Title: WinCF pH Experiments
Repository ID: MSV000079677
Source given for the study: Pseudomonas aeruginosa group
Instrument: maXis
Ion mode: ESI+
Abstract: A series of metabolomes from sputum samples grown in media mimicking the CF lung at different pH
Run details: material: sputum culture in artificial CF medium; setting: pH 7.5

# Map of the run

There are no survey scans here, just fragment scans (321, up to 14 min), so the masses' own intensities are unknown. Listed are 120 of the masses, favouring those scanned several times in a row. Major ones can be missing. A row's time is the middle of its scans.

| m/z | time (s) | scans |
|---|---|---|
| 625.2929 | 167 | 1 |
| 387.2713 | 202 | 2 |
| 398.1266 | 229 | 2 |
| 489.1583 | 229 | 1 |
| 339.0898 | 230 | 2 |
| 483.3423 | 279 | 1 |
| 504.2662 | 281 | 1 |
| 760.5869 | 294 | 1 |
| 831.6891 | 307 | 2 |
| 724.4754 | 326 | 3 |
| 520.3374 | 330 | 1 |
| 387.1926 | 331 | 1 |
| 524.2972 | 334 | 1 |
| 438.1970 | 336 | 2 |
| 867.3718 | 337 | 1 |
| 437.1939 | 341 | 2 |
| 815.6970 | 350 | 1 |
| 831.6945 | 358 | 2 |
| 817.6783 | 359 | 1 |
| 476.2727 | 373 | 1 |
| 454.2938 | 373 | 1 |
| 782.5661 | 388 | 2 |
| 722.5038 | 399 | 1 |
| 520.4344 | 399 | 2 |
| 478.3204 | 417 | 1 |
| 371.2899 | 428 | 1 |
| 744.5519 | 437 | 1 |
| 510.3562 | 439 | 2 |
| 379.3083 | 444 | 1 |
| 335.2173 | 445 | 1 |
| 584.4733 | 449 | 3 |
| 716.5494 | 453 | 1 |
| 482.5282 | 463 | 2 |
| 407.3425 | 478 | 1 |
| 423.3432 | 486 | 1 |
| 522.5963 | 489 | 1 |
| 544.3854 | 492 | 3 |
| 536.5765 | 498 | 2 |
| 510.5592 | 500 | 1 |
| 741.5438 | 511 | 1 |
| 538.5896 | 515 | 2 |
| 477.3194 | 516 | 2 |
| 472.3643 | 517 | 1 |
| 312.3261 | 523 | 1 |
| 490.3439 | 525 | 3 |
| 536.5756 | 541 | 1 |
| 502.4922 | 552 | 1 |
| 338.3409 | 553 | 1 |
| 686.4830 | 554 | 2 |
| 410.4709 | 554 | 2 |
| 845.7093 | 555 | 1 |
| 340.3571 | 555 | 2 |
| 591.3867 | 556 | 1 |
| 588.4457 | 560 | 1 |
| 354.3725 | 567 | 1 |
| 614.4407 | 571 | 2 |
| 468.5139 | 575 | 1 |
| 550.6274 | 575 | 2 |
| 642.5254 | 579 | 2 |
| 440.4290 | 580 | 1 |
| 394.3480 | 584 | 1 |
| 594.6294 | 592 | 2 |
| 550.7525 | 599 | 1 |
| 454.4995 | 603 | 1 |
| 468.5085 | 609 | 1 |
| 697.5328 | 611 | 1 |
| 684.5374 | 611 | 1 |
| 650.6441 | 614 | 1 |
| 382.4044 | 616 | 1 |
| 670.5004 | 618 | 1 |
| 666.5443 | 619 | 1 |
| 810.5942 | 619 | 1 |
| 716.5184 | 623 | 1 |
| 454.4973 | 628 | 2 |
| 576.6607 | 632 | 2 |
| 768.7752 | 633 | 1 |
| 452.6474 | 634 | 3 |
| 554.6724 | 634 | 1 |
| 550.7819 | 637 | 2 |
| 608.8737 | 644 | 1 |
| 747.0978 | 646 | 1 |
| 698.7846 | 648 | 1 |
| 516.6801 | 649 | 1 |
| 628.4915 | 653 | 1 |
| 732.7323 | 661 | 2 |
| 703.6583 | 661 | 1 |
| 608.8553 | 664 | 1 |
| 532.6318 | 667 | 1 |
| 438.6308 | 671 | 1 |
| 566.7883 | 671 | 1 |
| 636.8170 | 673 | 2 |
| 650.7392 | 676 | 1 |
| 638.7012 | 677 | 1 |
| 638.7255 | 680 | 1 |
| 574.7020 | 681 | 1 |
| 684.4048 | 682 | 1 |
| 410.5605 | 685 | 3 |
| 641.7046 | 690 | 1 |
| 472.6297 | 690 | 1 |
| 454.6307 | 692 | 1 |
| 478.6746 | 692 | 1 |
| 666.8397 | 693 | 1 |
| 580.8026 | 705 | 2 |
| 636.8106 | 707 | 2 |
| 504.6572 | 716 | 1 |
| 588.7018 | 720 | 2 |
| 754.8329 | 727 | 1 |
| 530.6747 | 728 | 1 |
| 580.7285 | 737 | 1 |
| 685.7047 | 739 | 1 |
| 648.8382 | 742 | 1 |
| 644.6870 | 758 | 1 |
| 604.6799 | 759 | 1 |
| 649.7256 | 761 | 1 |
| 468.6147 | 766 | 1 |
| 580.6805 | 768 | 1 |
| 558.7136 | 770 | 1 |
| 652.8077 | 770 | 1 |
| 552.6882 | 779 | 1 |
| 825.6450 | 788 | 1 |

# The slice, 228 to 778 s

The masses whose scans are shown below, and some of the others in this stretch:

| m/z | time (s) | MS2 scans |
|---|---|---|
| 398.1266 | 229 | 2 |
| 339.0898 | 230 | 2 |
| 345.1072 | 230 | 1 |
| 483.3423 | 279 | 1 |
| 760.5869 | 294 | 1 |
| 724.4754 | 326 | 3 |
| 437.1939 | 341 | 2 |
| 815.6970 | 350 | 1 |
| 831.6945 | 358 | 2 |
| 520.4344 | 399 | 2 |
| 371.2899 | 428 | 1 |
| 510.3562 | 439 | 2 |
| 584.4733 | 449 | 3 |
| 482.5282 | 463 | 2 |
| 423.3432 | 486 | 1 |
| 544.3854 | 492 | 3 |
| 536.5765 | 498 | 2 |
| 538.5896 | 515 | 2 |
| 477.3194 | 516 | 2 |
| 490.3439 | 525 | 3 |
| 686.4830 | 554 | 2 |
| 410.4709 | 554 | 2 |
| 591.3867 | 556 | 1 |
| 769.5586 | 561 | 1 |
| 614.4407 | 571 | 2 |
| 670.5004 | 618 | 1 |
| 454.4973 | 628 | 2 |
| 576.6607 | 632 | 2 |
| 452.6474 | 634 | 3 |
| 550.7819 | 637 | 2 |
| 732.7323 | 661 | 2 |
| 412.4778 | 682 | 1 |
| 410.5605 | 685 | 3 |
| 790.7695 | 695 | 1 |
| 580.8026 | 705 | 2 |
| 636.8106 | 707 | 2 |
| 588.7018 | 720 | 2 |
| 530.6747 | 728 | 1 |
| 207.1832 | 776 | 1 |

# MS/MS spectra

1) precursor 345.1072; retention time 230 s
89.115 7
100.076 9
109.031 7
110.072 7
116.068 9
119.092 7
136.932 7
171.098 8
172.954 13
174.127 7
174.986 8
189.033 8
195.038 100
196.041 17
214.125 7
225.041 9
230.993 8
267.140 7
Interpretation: By mass alone: 100.076 C5H10NO+.

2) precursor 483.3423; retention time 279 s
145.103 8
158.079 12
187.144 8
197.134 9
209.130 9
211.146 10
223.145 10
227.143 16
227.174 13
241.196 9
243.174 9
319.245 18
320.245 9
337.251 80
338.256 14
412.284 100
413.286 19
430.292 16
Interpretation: C26H43NO6, [M+NH4]+: glycocholic acid or an isomer (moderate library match). CC(CCC(=O)NCC(=O)O)C1CCC2C3C(O)CC4CC(O)CCC4(C)C3CC(O)C12C.
Peak assignments:
- 412.284 = C26H38NO3+
- 337.251 = C24H33O+
- 243.174 = C17H23O+
- 241.196 = C18H25+
- 227.174 = C12H23N2O2+
- 227.143 = C16H19O+
- 223.145 = C12H19N2O2+

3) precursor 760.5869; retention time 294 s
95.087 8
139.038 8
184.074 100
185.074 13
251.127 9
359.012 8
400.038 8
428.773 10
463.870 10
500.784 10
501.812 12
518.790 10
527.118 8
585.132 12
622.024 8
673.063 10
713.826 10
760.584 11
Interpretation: Level 3: PC 34:1 | C42H82NO8P | [M+H]+.
Peak assignments:
- 760.584 = C42H83NO8P+ (precursor)
- 251.127 = C14H19O4+
- 184.074 = C5H15NO4P+
- 139.038 = C7H7O3+

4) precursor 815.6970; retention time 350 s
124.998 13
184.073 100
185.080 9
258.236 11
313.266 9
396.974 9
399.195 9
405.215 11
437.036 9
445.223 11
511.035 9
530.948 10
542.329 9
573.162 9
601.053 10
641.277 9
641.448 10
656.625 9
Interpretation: Lipid: SM 42:1;O2 (C47H95N2O6P, [M+H]+).
Peak assignments:
- 184.073 = C5H15NO4P+
- 124.998 = C4HN2O3+

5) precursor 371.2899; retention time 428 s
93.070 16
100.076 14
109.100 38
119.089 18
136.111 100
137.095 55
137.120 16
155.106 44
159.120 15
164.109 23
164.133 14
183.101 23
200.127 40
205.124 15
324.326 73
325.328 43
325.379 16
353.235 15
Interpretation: Ion formula probably C20H39N2O4+. Some main peaks are unassigned, so the spectrum may be mixed.

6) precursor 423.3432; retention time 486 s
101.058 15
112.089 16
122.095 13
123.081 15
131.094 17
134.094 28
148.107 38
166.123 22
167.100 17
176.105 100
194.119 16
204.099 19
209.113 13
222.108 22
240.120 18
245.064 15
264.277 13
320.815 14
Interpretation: By mass alone: 166.123 C10H16NO+, 148.107 C5H14N3O2+, 123.081 C8H11O+.

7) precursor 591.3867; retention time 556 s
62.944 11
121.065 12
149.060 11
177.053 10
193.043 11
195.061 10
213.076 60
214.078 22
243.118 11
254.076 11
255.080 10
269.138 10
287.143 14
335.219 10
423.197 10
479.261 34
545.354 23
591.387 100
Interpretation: No confident match or formula.

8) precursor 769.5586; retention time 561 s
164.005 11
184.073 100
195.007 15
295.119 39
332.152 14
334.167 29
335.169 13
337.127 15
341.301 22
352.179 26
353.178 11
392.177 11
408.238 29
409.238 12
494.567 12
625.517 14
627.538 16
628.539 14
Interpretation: Losses from the precursor: C2H8NO4P to 628.539.

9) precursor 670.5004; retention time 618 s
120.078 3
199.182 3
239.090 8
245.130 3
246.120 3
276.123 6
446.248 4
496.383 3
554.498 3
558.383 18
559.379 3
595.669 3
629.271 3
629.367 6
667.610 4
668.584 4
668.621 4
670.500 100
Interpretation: No annotation.

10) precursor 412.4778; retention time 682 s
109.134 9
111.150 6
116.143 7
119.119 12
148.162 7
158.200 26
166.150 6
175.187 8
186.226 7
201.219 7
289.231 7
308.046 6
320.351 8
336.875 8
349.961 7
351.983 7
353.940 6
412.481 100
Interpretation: By mass alone: 119.119 C5H15N2O+, 116.143 C7H18N+.

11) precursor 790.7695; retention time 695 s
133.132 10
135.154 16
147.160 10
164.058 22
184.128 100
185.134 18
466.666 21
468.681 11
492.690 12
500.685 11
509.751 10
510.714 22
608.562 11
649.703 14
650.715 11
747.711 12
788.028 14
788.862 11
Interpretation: Losses from the precursor: C12H20O10 to 466.666. By mass alone: 147.160 C6H19N4+, 133.132 C6H17N2O+.

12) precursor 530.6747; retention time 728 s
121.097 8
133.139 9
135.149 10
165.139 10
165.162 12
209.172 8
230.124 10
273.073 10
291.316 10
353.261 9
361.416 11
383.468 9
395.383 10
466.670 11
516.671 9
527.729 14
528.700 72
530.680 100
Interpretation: By mass alone: 165.139 C10H17N2+, 121.097 C4H13N2O2+.

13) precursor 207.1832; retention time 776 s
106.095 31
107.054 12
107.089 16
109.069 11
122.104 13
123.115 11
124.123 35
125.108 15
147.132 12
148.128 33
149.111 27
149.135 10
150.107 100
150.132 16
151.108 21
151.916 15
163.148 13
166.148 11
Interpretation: Unassigned.

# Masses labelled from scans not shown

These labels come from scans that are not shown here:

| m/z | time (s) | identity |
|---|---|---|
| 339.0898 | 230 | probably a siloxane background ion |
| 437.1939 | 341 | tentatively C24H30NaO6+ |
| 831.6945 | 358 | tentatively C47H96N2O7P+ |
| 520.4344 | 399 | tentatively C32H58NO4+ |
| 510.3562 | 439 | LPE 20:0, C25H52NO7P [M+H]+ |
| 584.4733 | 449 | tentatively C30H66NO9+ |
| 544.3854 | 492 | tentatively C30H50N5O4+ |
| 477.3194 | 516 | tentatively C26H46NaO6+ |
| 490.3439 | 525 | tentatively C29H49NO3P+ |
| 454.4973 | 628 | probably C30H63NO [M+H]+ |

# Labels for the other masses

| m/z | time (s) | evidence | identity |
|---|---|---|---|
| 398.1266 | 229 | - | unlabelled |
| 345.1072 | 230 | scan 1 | unlabelled |
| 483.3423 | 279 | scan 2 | tentatively glycocholic acid or an isomer, C26H43NO6 [M+NH4]+ |
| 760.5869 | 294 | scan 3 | PC 34:1, C42H82NO8P [M+H]+ |
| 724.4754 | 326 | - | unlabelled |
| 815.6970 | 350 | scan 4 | SM 42:1;O2, C47H95N2O6P [M+H]+ |
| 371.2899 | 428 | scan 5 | tentatively C20H39N2O4+ (the spectrum may be mixed) |
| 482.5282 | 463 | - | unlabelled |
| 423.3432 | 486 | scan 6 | unlabelled |
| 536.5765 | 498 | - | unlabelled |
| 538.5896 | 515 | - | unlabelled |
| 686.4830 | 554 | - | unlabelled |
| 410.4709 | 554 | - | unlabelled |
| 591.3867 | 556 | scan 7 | unlabelled |
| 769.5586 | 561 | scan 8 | unlabelled |
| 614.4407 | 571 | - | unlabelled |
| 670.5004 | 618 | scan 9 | unlabelled |
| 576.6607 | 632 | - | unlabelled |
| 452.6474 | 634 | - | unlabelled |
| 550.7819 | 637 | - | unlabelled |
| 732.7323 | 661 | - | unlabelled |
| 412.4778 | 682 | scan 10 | unlabelled |
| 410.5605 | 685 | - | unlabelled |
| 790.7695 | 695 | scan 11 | unlabelled |
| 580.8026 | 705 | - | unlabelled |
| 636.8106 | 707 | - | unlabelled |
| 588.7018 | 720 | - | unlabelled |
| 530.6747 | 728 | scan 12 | unlabelled |
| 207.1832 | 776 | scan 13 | unlabelled |